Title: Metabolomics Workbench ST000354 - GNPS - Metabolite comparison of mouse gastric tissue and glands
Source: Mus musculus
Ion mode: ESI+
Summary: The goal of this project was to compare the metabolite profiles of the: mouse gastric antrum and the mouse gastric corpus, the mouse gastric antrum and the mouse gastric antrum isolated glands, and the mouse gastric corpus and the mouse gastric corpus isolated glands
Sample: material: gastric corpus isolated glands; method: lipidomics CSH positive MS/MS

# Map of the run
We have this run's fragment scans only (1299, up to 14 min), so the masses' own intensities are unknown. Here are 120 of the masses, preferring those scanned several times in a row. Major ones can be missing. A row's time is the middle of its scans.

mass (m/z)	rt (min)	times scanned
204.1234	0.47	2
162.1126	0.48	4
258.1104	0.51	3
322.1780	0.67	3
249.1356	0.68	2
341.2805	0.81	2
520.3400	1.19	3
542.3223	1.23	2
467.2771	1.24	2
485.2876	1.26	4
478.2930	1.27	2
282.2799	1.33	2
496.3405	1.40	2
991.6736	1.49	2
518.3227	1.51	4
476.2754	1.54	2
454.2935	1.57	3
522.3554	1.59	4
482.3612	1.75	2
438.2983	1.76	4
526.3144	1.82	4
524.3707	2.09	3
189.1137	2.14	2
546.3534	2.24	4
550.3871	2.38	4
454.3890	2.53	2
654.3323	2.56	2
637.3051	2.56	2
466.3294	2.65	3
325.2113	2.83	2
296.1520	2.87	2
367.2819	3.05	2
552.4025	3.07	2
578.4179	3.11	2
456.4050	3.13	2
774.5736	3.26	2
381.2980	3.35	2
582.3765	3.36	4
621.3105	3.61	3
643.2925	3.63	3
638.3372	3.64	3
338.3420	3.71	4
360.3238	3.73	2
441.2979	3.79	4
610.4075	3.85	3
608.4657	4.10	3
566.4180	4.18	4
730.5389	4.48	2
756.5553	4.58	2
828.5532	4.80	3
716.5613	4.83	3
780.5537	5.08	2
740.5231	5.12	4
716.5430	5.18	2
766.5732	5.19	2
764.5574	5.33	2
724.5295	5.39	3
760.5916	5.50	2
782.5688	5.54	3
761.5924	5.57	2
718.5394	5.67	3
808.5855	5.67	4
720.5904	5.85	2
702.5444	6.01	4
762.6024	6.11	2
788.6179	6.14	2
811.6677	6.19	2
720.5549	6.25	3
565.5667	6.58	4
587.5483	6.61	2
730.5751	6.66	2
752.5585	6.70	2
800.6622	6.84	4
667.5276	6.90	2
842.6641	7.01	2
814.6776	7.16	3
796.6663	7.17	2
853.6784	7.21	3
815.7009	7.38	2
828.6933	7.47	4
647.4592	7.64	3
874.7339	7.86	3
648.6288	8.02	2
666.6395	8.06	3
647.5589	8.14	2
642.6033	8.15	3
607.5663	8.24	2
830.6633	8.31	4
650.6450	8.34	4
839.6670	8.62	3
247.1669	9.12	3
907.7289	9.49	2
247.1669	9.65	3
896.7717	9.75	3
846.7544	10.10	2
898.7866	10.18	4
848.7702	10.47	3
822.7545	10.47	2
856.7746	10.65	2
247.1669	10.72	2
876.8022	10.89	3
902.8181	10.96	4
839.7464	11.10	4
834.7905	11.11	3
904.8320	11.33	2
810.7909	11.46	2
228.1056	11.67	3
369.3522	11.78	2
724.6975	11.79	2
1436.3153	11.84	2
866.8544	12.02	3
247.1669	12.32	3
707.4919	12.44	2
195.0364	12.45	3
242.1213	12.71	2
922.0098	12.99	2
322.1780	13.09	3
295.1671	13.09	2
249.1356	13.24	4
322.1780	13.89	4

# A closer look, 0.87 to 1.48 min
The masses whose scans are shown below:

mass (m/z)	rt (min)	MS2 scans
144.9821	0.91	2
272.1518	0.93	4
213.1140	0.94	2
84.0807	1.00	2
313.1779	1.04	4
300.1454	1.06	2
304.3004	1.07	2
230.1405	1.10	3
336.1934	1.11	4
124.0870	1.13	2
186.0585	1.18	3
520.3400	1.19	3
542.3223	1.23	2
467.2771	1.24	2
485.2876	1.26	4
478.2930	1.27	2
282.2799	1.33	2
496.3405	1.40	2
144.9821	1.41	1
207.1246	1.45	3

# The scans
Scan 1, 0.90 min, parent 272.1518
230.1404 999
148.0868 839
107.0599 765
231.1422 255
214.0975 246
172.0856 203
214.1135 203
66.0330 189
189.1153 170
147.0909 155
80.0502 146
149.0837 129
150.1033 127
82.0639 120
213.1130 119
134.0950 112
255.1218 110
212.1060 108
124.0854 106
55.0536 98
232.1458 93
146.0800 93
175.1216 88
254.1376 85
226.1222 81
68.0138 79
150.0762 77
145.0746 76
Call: Neutral losses: C2H2O to 230.1404. Ranked ion formulas (unconfirmed): C14H18N5O+ 0.75. If right, neutral C14H17N5O, [M+H]+. Assuming C14H18N5O+: peaks explained: 230.1404 C12H16N5+, 214.0975 C12H12N3O+, 213.1130 C12H13N4+, 150.1033 C8H12N3+, 148.0868 C8H10N3+, 147.0909 C9H11N2+, 107.0599 C6H7N2+, 80.0502 C5H6N+, 68.0138 C3H2NO+, 66.0330 C4H4N+, 55.0536 C4H7+.

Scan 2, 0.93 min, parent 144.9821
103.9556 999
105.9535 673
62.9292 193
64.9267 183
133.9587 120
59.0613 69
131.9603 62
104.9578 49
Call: Likely inorganic or metal-containing ion. (p = 0.80)

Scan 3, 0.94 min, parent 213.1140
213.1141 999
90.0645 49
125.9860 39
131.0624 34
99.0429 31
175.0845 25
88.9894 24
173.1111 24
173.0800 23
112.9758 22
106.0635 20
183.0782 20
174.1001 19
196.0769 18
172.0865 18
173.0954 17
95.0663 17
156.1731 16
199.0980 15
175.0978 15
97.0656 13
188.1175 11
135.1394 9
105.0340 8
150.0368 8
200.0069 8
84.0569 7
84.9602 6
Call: Ion formula probably C12H13N4+. This scan alone may not settle the call.

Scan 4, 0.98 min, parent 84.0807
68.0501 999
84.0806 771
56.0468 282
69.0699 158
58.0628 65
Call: The ion is C5H10N+. (p = 0.95).
Structure candidates for C5H9N [M+H]+, most likely first: Pentanenitrile, CCCCC#N: 0.06; Isovaleronitrile, CC(C)CC#N: 0.04; something else: 0.90
Peak formulas, by exact mass: 68.0501 C4H6N+; 84.0806 C5H10N+ (precursor)

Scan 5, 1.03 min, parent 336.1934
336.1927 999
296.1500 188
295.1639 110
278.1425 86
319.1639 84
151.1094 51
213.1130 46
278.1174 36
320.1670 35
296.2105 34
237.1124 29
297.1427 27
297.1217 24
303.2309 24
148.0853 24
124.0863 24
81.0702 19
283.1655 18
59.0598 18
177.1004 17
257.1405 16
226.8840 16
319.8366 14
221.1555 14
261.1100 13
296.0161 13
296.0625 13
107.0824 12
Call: Low-mass fragments fit 124.0863 C6H10N3+, 81.0702 C6H9+, 59.0598 C2H7N2+.

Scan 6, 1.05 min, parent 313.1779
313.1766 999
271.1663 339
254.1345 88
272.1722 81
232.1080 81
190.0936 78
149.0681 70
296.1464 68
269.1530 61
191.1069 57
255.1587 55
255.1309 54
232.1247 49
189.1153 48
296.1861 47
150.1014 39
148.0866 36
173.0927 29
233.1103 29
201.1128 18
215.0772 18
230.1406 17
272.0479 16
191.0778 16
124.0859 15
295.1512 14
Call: Neutral losses: C2H2O to 271.1663. Low-mass fragments fit 148.0866 C8H10N3+.

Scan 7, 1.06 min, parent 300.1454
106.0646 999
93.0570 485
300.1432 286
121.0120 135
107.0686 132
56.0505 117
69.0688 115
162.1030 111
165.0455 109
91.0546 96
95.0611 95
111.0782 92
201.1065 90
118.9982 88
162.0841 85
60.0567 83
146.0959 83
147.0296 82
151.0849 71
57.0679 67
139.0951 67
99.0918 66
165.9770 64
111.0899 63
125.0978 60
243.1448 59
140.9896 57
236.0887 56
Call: Low-mass fragments fit 146.0959 C10H12N+, 106.0646 C7H8N+, 99.0918 C5H11N2+, 91.0546 C7H7+. Ranked ion formulas (unconfirmed): C15H18N5O2+ 0.09.

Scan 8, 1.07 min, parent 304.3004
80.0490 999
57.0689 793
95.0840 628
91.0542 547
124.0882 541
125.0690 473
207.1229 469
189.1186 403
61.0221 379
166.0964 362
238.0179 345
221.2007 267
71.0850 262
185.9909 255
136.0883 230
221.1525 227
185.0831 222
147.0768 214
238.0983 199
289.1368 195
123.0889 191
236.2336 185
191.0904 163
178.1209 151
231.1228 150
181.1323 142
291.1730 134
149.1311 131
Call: Ion formula probably C21H38N+. Much of the strong signal is not assigned to this ion.

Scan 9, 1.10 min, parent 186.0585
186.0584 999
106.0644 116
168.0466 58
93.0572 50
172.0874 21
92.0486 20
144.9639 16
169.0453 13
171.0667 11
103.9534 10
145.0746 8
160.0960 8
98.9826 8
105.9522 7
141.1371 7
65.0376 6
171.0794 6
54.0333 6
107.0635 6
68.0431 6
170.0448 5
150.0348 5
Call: C8H12NO2S+; most likely C8H11NO2S as [M+H]+. No structure assigned. (p = 0.93). Class: Pyridines and derivatives. This scan alone may not settle the call.
Peak formulas, by exact mass: 54.0333 C3H4N+; 65.0376 C5H5+; 92.0486 C6H6N+; 93.0572 C6H7N+•; 106.0644 C7H8N+; 186.0584 C8H12NO2S+ (precursor)

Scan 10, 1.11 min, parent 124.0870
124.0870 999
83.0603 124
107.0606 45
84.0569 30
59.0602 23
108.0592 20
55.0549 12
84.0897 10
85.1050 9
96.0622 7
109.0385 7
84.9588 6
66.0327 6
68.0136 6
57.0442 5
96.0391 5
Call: The ion is C6H10N3+. May be an in-source fragment. (p = 0.99).
Peak formulas, by exact mass: 55.0549 C4H7+; 57.0442 C2H5N2+; 59.0602 C2H7N2+; 83.0603 C4H7N2+; 107.0606 C6H7N2+; 124.0870 C6H10N3+ (precursor)

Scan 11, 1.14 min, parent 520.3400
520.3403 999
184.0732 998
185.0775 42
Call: lysophosphatidylcholine; LPC 18:2; C26H50NO7P; [M+H]+.
Peak formulas, by exact mass: 184.0732 C5H15NO4P+; 520.3403 C26H51NO7P+ (precursor)

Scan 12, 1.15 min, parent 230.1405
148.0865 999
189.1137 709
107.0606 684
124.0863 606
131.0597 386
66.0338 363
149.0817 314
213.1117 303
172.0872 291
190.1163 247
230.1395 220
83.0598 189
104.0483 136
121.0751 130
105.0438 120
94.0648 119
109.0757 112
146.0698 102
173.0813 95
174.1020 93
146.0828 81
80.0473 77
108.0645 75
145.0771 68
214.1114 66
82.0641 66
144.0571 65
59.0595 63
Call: The ion is C12H16N5+. (p = 1.00). Class: Diazines.
Peak formulas, by exact mass: 59.0595 C2H7N2+; 66.0338 C4H4N+; 82.0641 C5H8N+; 83.0598 C4H7N2+; 94.0648 C6H8N+; 105.0438 C6H5N2+; 107.0606 C6H7N2+; 109.0757 C6H9N2+; 121.0751 C7H9N2+; 124.0863 C6H10N3+; 131.0597 C8H7N2+; 148.0865 C8H10N3+; 149.0817 C7H9N4+; 172.0872 C10H10N3+; 173.0813 C9H9N4+; 174.1020 C10H12N3+; 189.1137 C10H13N4+; 230.1395 C12H16N5+ (precursor)

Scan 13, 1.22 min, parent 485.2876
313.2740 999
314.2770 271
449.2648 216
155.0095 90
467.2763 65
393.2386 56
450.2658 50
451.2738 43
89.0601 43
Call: Probably LPG 16:0, C22H45O9P, as [M+H]+. (p = 0.90).
Peak formulas, by exact mass: 89.0601 C4H9O2+; 155.0095 C3H8O5P+; 313.2740 C19H37O3+; 393.2386 C19H38O6P+; 449.2648 C22H42O7P+; 467.2763 C22H44O8P+

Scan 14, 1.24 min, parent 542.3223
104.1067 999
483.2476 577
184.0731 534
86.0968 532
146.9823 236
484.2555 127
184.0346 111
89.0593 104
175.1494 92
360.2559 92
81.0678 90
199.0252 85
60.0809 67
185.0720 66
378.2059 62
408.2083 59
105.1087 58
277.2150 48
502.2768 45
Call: Elutes with scan 11, and the two masses fit one molecule, C26H50NO7P, as [M+H]+ there and [M+Na]+ here. Tentatively the lipid LPC 18:2 (C26H50NO7P, [M+Na]+). (p = 0.58).
Peak formulas, by exact mass: 60.0809 C3H10N+; 86.0968 C5H12N+; 104.1067 C5H14NO+; 146.9823 C2H5NaO4P+; 277.2150 C18H29O2+; 483.2476 C23H41NaO7P+

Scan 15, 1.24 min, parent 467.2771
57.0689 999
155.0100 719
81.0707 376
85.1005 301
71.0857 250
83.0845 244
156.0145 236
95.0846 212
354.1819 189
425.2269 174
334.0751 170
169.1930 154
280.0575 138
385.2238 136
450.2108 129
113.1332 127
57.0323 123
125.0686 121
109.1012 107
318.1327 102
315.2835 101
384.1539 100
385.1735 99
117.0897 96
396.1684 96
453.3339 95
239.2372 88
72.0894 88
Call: Ion formula probably C22H44O8P+. (p = 0.58).
Peak formulas, by exact mass: 57.0689 C4H9+; 71.0857 C5H11+; 81.0707 C6H9+; 83.0845 C6H11+; 85.1005 C6H13+; 95.0846 C7H11+; 109.1012 C8H13+; 113.1332 C8H17+; 155.0100 C3H8O5P+; 239.2372 C16H31O+

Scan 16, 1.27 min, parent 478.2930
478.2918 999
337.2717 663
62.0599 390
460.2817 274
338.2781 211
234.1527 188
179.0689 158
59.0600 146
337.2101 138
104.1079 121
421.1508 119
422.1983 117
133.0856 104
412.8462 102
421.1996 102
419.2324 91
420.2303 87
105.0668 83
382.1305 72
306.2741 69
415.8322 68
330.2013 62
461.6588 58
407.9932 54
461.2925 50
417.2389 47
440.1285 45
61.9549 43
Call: Level 3: LPE 18:2 | C23H44NO7P | [M+H]+.
Peak formulas, by exact mass: 62.0599 C2H8NO+; 133.0856 C6H13O3+; 417.2389 C21H38O6P+; 460.2817 C23H43NO6P+; 478.2918 C23H45NO7P+ (precursor)

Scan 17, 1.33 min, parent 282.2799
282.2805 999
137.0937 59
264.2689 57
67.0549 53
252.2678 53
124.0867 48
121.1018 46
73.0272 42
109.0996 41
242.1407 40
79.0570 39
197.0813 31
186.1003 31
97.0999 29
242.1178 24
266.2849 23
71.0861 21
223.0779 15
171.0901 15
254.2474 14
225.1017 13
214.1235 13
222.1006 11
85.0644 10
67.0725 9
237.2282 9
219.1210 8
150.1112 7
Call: Ion formula probably C18H36NO+.

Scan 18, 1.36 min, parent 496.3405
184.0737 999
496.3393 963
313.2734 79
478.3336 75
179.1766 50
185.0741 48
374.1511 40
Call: The ion is C24H51NO7P+. (p = 0.98). Class: Glycerophospholipids. This scan alone may not settle the call.
Peak formulas, by exact mass: 184.0737 C5H15NO4P+; 313.2734 C19H37O3+; 496.3393 C24H51NO7P+ (precursor)

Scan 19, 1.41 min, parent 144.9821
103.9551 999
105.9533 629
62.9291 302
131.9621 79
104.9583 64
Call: Likely inorganic or metal-containing ion. (p = 0.80)

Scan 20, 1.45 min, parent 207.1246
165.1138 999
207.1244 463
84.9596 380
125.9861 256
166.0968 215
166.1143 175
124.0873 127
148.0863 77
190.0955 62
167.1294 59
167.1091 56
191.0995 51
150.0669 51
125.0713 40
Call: C10H15N4O+; most likely C10H14N4O as [M+H]+. No structure assigned. (p = 0.85).
Peak formulas, by exact mass: 124.0873 C6H10N3+; 125.0713 C6H9N2O+; 148.0863 C8H10N3+; 150.0669 C7H8N3O+; 165.1138 C8H13N4+; 166.0968 C8H12N3O+; 207.1244 C10H15N4O+ (precursor)

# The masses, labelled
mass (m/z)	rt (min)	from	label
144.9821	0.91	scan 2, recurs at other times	probably an inorganic or metal-containing ion (perhaps background, or a peak's tail)
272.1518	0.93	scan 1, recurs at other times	unassigned (perhaps background, or a peak's tail)
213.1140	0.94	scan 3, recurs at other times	tentatively C12H13N4+ (perhaps background, or a peak's tail)
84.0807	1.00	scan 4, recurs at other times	C5H10N+ (perhaps background, or a peak's tail)
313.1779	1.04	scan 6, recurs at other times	unassigned (perhaps background, or a peak's tail)
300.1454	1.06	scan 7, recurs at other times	unassigned (perhaps background, or a peak's tail)
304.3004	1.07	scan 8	tentatively C21H38N+ (the spectrum may be mixed)
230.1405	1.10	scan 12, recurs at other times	C12H16N5+ (perhaps background, or a peak's tail)
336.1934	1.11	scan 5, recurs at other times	unassigned (perhaps background, or a peak's tail)
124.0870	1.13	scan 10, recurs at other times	C6H10N3+ (perhaps background, or a peak's tail)
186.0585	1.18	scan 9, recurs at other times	probably C8H11NO2S [M+H]+ (perhaps background, or a peak's tail)
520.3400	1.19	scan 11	LPC 18:2, C26H50NO7P [M+H]+
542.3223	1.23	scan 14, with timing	probably [M+Na]+ of the molecule that gives 520.3400 (LPC 18:2)
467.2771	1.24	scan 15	tentatively C22H44O8P+
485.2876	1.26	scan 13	likely LPG 16:0, C22H45O9P [M+H]+
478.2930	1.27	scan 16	LPE 18:2, C23H44NO7P [M+H]+
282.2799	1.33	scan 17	tentatively C18H36NO+
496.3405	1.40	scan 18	probably C24H51NO7P+
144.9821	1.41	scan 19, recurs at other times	probably an inorganic or metal-containing ion (perhaps background, or a peak's tail)
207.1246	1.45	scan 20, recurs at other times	probably C10H14N4O [M+H]+ (perhaps background, or a peak's tail)

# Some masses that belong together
- At 1.19 min, 2 masses probably come from one molecule, LPC 18:2 (C26H50NO7P): 520.3400 [M+H]+ and 542.3223 [M+Na]+.